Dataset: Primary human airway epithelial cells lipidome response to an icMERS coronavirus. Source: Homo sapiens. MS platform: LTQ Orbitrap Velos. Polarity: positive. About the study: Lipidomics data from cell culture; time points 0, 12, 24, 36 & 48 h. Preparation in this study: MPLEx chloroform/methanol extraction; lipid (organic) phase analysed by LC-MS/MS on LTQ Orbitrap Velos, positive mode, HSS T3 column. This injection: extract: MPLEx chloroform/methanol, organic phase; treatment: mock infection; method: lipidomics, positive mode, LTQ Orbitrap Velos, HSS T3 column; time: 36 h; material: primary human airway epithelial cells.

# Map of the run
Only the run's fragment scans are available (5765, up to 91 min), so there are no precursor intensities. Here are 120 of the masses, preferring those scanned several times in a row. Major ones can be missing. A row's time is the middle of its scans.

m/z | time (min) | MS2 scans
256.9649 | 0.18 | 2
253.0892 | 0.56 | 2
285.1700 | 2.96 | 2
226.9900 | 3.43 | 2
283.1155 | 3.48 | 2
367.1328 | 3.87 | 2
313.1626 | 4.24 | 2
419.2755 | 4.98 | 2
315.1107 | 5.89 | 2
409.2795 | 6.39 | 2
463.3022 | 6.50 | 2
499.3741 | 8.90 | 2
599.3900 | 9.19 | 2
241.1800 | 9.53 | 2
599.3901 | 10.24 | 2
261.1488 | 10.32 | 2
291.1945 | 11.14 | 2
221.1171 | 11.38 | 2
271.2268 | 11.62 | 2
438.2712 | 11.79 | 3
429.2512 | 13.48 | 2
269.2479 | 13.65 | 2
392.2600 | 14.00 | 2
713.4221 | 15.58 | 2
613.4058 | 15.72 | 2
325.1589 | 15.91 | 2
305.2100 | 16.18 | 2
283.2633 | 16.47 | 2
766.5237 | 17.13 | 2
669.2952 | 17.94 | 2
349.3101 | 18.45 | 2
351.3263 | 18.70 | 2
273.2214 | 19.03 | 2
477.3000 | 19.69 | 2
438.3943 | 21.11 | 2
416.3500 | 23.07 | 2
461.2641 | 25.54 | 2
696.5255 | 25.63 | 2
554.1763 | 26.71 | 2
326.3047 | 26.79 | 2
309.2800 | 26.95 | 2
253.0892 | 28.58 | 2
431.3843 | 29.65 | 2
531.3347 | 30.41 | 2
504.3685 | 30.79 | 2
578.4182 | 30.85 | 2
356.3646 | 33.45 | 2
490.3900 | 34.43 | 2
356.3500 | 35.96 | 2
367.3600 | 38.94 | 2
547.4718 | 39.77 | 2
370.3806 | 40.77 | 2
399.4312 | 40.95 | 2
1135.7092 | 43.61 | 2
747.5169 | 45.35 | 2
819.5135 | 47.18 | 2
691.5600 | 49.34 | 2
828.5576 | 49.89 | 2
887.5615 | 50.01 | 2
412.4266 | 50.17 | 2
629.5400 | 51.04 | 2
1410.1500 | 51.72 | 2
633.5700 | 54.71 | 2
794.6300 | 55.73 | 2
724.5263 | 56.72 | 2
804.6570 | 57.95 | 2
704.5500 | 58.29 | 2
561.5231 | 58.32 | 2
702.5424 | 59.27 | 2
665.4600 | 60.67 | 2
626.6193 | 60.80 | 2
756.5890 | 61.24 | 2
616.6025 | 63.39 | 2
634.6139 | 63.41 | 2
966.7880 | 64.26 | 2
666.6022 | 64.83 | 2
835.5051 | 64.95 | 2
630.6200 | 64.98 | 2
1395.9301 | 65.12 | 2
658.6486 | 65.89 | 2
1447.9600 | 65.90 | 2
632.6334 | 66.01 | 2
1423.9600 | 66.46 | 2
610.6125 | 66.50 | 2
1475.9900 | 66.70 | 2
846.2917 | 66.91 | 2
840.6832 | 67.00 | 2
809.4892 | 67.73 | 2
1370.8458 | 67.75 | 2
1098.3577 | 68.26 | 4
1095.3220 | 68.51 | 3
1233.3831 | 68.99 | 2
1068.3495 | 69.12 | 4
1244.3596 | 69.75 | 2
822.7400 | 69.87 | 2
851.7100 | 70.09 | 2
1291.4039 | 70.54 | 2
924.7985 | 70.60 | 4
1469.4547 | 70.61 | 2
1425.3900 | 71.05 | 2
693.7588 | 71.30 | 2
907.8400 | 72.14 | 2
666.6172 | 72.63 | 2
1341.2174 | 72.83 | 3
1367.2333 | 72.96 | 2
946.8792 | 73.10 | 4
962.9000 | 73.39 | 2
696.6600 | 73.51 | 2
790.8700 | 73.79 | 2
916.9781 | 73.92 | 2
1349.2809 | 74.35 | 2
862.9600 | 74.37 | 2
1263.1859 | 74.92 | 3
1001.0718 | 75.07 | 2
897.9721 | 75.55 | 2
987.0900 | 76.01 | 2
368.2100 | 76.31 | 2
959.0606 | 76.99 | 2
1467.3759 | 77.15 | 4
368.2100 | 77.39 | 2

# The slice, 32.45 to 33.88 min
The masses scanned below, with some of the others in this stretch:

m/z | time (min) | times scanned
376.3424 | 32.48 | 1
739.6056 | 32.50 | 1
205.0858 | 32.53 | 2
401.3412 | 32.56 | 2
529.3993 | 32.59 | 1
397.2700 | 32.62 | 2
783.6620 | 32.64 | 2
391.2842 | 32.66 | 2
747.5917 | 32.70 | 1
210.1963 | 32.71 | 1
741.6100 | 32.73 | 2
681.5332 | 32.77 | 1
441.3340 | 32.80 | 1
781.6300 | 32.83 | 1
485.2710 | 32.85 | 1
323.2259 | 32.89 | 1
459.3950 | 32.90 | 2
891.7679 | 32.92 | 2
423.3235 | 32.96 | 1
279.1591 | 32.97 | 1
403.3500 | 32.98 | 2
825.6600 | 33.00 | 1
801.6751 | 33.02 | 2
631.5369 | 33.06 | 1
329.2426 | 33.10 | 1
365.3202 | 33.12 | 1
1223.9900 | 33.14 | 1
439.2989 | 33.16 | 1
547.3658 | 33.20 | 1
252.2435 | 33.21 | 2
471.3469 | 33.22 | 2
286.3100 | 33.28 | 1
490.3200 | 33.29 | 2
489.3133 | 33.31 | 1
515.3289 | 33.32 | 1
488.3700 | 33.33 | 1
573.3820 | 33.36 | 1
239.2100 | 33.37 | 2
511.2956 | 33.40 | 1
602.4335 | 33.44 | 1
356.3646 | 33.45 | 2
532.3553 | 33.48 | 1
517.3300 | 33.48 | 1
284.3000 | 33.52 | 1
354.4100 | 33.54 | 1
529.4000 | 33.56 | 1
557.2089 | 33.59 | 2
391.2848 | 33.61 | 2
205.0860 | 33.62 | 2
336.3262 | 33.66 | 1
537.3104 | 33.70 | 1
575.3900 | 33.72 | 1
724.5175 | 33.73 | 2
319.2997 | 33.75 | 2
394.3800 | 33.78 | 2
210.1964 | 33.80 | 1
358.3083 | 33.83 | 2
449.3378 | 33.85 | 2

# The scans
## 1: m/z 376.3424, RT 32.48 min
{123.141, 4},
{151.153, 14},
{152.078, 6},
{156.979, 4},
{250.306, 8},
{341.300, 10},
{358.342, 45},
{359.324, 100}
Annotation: Best ion formula, uncertain: C21H46NO4+. This scan alone may not settle the call.

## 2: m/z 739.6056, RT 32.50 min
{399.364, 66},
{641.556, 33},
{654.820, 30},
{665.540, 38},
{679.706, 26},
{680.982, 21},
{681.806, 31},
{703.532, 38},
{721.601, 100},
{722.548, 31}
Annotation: Best ion formula, uncertain: C42H84NaO8+. This ion alone may not settle the call.

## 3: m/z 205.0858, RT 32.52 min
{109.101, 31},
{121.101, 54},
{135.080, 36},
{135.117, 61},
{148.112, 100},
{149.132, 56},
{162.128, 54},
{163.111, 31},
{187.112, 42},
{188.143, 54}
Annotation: Best ion formula, uncertain: C12H13O3+. The call may need more than this one scan.

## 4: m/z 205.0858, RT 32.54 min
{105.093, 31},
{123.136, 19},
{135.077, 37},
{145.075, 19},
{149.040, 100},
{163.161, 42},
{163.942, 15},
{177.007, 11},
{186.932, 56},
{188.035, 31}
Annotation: Best ion formula, uncertain: C12H13O3+. Some main peaks are unassigned, so the spectrum may be mixed.

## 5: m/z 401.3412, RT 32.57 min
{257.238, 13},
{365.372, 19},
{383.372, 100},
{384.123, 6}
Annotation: The ion is C27H45O2+. This scan alone may not settle the call. Some main peaks are unassigned, so the spectrum may be mixed.

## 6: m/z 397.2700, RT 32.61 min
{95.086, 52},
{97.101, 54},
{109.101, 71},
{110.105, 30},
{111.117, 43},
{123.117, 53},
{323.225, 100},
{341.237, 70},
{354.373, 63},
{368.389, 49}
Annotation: Fragments with one fitting formula: 123.117 C9H15+, 111.117 C8H15+, 109.101 C8H13+, 97.101 C7H13+, 95.086 C7H11+.

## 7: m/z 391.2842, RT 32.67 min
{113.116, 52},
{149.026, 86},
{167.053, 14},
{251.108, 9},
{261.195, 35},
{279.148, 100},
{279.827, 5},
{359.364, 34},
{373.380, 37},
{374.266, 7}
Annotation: Best ion formula, uncertain: C24H39O4+. Some main peaks are unassigned, so the spectrum may be mixed.

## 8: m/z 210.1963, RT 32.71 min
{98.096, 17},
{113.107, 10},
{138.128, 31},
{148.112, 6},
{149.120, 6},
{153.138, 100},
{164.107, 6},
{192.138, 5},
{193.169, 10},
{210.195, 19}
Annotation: Ion C12H24N3+, likely [M+H]+ of C12H23N3; structure open. Confidence 0.85.
Fragment ions: 98.096: C6H12N+; 113.107: C6H13N2+ (loss of C6H11N); 138.128: C9H16N+ (loss of C3H8N2); 153.138: C9H17N2+ (loss of C3H7N); 193.169: C12H21N2+ (loss of NH3); 210.195: precursor

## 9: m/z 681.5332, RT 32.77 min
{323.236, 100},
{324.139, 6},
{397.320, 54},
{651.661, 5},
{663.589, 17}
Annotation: Candidate ion formulas, none certain: C39H74N2O5P+ 0.09.

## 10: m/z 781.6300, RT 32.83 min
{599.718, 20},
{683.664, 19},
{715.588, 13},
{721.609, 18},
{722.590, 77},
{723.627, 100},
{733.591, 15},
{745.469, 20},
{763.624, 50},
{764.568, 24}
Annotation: Mass differences fit H2O to 763.624, C2H4O2 to 721.609.

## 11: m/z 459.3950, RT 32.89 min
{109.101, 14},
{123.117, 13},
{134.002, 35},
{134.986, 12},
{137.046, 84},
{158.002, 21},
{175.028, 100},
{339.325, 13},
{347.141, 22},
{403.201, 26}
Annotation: Fragments with one fitting formula: 123.117 C9H15+, 109.101 C8H13+.

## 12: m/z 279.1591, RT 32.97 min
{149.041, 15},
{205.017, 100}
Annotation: Best ion formula, uncertain: C16H23O4+. Some main peaks are unassigned, so the spectrum may be mixed.

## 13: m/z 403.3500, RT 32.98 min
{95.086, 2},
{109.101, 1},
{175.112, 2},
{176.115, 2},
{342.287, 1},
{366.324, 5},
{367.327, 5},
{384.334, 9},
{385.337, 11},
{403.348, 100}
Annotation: Fragments with one fitting formula: 109.101 C8H13+, 95.086 C7H11+.

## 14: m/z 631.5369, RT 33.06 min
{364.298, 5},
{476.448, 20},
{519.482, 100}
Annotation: Likely inorganic or metal-containing ion. This scan alone may not settle the call. Confidence 0.78.

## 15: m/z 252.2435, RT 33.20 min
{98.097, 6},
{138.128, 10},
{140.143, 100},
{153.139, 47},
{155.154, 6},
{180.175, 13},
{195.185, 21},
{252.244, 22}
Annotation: Ion C15H30N3+, likely [M+H]+ of C15H29N3; structure open. Confidence 0.98.
Fragment ions: 98.097: C6H12N+; 138.128: C9H16N+; 140.143: C9H18N+; 153.139: C9H17N2+ (loss of C6H13N); 155.154: C9H19N2+ (loss of C6H11N); 180.175: C12H22N+ (loss of C3H8N2); 195.185: C12H23N2+ (loss of C3H7N); 252.244: precursor

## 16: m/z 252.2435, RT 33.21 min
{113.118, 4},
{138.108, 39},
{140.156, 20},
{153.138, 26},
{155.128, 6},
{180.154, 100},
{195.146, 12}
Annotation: The ion is C15H30N3+. This scan alone may not settle the call. Some main peaks are unassigned, so the spectrum may be mixed.

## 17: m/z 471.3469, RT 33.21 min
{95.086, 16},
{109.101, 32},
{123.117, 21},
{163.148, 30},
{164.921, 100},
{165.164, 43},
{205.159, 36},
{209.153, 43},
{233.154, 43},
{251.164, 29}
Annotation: Ion C30H47O4+, likely [M+H]+ of C30H46O4; structure open. Confidence 0.80.
Fragment ions: 95.086: C7H11+; 109.101: C8H13+; 123.117: C9H15+; 163.148: C12H19+; 165.164: C12H21+; 205.159: C14H21O+; 209.153: C13H21O2+; 233.154: C15H21O2+; 251.164: C15H23O3+

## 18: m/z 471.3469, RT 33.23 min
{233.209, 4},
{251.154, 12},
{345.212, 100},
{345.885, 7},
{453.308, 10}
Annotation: The ion is C30H47O4+. This scan alone may not settle the call. Some main peaks are unassigned, so the spectrum may be mixed.

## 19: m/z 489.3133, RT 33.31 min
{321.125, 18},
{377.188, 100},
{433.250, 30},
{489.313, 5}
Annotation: Ion C29H46O4P+, likely [M+H]+ of C29H45O4P; structure open. Confidence 0.92.
Fragment ions: 321.125: C17H22O4P+; 377.188: C21H30O4P+; 433.250: C25H38O4P+ (loss of C4H8); 489.313: precursor
Structure candidates for C29H45O4P [M+H]+, most likely first: 0.33 bis(2,4-ditert-butylphenyl) methyl phosphate, COP(=O)(Oc1ccc(C(C)(C)C)cc1C(C)(C)C)Oc1ccc(C(C)(C)C)cc1C(C)(C)C; 0.67 not listed

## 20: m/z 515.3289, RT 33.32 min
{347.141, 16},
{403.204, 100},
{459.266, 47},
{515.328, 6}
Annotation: Ion C31H48O4P+, likely [M+H]+ of C31H47O4P; structure open. Confidence 0.85.
Fragment ions: 347.141: C19H24O4P+; 403.204: C23H32O4P+; 459.266: C27H40O4P+ (loss of C4H8); 515.328: precursor

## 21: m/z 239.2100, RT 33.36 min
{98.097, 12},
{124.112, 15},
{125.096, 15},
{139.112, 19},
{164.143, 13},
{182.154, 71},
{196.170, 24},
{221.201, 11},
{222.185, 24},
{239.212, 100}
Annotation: The ion is C14H27N2O+. Confidence 0.95.
Fragment ions: 98.097: C6H12N+; 124.112: C8H14N+; 125.096: C8H13O+; 139.112: C9H15O+; 164.143: C11H18N+ (loss of C3H9NO); 182.154: C11H20NO+ (loss of C3H7N); 196.170: C12H22NO+ (loss of C2H5N); 221.201: C14H25N2+ (loss of H2O); 222.185: C14H24NO+ (loss of NH3); 239.212: precursor

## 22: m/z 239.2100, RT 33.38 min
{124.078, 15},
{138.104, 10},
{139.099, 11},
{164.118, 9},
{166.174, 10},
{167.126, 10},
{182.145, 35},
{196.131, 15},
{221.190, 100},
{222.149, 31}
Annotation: The ion is C14H27N2O+. This scan alone may not settle the call. Some main peaks are unassigned, so the spectrum may be mixed.

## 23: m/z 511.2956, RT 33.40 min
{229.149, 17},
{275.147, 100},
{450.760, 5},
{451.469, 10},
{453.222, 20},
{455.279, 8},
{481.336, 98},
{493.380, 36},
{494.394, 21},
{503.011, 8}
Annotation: The ion is C29H45NaO4P+. This ion alone may not settle the call.

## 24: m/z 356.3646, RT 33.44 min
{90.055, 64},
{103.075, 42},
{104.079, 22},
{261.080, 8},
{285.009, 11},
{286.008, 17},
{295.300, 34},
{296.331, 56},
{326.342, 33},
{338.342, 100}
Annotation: Fragments with one fitting formula: 90.055 C3H8NO2+.

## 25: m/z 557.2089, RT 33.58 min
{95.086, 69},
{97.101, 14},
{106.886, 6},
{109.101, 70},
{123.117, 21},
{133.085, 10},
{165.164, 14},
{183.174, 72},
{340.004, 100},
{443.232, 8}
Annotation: Fragments with one fitting formula: 165.164 C12H21+, 123.117 C9H15+, 109.101 C8H13+, 97.101 C7H13+, 95.086 C7H11+.

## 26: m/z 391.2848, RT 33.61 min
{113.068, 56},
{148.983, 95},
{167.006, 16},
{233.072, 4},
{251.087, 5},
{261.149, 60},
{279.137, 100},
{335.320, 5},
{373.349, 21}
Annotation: Best ion formula, uncertain: C24H39O4+. Some main peaks are unassigned, so the spectrum may be mixed.

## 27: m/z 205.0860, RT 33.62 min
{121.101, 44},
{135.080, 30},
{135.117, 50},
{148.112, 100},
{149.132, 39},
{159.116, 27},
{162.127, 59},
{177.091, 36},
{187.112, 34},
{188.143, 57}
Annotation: Best ion formula, uncertain: C12H13O3+. The call may need more than this one scan.

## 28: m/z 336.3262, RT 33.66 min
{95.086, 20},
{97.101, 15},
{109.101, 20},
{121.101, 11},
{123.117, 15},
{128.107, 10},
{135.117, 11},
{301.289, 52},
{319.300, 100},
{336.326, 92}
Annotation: The ion is C22H42NO+. Confidence 0.99.
Fragment ions: 95.086: C7H11+; 97.101: C7H13+; 109.101: C8H13+; 121.101: C9H13+; 123.117: C9H15+; 128.107: C7H14NO+; 135.117: C10H15+; 301.289: C22H37+ (loss of H2O + NH3); 319.300: C22H39O+ (loss of NH3); 336.326: precursor

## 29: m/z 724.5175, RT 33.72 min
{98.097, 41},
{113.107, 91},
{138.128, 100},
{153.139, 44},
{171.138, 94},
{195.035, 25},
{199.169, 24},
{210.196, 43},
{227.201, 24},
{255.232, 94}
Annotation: Fragments with one fitting formula: 153.139 C9H17N2+, 138.128 C9H16N+, 113.107 C6H13N2+, 98.097 C6H12N+.

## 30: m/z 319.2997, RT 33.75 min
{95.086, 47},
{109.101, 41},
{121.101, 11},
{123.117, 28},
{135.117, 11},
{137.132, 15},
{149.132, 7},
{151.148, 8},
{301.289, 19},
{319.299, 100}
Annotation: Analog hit: FA 18:2 | [M+H-H2O]+ | delta +56.0626 | +C4H8. 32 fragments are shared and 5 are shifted. That gives C22H39O+. Most simply C4H8 more (longer chain), position undetermined.
Fragment ions: 95.086: C7H11+; 109.101: C8H13+; 121.101: C9H13+; 123.117: C9H15+; 135.117: C10H15+; 137.132: C10H17+; 149.132: C11H17+; 151.148: C11H19+; 301.289: C22H37+ (loss of H2O); 319.299: precursor

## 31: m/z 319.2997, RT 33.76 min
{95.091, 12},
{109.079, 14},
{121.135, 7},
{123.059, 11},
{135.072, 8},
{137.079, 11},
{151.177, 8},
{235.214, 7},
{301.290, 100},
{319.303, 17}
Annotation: Best ion formula, uncertain: C22H39O+. Confidence 0.80.
Fragment ions: 301.290: C22H37+ (loss of H2O); 319.303: precursor

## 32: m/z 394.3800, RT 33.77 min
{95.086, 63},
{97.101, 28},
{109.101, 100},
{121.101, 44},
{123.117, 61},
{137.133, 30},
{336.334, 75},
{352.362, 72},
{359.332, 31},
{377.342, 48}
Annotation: Fragments with one fitting formula: 137.133 C10H17+, 123.117 C9H15+, 121.101 C9H13+, 109.101 C8H13+, 97.101 C7H13+, 95.086 C7H11+.

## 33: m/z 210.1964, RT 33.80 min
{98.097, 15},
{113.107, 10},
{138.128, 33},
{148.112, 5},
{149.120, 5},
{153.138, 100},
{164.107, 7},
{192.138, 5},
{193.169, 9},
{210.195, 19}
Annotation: Ion C12H24N3+, likely [M+H]+ of C12H23N3; structure open. Confidence 0.85.
Fragment ions: 98.097: C6H12N+; 113.107: C6H13N2+ (loss of C6H11N); 138.128: C9H16N+ (loss of C3H8N2); 153.138: C9H17N2+ (loss of C3H7N); 193.169: C12H21N2+ (loss of NH3); 210.195: precursor

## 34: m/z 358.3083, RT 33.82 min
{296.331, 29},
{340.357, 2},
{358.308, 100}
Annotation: Best ion formula, uncertain: C22H41NNaO+. This ion alone may not settle the call.

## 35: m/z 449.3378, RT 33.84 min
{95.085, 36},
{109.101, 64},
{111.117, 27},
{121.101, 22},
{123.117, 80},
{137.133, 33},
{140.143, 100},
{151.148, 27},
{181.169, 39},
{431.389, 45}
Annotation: Candidate ion formulas, none certain: C26H45N2O4+ 0.51. Top candidate: [M+H]+ of C26H44N2O4. If C26H45N2O4+: fragments: 181.169 C11H21N2+, 151.148 C11H19+, 140.143 C9H18N+, 137.133 C10H17+, 123.117 C9H15+, 121.101 C9H13+, 111.117 C8H15+, 109.101 C8H13+, 95.085 C7H11+.

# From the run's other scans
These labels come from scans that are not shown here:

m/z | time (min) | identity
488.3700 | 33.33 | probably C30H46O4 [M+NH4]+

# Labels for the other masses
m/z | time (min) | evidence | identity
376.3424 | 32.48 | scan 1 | tentatively C21H46NO4+
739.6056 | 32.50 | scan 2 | tentatively C42H84NaO8+
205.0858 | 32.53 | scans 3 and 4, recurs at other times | tentatively C12H13O3+ (perhaps background, or a peak's tail)
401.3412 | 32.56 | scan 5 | probably C27H45O2+ (the spectrum may be mixed)
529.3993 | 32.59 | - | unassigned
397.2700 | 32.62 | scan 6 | unassigned
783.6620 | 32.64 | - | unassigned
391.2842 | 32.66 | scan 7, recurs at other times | tentatively C24H39O4+ (the spectrum may be mixed) (perhaps background, or a peak's tail)
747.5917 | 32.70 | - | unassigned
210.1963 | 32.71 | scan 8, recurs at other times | probably C12H23N3 [M+H]+ (perhaps background, or a peak's tail)
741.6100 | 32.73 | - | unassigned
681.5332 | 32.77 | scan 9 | unassigned
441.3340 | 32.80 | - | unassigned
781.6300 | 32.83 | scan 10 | unassigned
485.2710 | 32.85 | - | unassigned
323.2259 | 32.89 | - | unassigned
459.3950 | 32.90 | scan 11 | unassigned
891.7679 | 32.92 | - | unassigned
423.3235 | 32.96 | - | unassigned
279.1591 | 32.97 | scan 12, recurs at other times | tentatively C16H23O4+ (the spectrum may be mixed) (perhaps background, or a peak's tail)
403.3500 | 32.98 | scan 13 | unassigned
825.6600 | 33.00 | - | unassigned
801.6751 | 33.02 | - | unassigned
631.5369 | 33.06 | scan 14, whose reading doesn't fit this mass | unassigned
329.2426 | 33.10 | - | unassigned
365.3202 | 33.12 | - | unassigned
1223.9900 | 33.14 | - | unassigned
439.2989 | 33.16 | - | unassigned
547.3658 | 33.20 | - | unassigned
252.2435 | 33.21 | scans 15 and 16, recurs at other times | probably C15H29N3 [M+H]+ (perhaps background, or a peak's tail)
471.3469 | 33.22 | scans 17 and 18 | probably C30H46O4 [M+H]+
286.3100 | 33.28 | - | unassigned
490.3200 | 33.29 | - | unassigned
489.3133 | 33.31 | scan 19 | probably C29H45O4P [M+H]+
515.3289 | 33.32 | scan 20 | probably C31H47O4P [M+H]+
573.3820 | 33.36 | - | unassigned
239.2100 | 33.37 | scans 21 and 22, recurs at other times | C14H27N2O+ (perhaps background, or a peak's tail)
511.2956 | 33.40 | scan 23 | probably C29H45NaO4P+
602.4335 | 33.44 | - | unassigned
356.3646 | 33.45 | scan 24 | unassigned
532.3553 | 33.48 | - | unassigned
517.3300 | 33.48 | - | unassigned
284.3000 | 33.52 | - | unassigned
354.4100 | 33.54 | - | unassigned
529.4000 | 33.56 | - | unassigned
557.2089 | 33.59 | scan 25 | unassigned
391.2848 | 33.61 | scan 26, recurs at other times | tentatively C24H39O4+ (the spectrum may be mixed) (perhaps background, or a peak's tail)
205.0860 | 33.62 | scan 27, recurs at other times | tentatively C12H13O3+ (perhaps background, or a peak's tail)
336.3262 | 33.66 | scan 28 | C22H42NO+
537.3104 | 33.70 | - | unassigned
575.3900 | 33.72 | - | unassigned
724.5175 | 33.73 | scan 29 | unassigned
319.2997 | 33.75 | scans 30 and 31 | C22H39O+
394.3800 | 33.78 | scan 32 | unassigned
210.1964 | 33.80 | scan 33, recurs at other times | probably C12H23N3 [M+H]+ (perhaps background, or a peak's tail)
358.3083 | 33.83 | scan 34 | tentatively C22H41NNaO+
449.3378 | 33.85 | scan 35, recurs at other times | unassigned (perhaps background, or a peak's tail)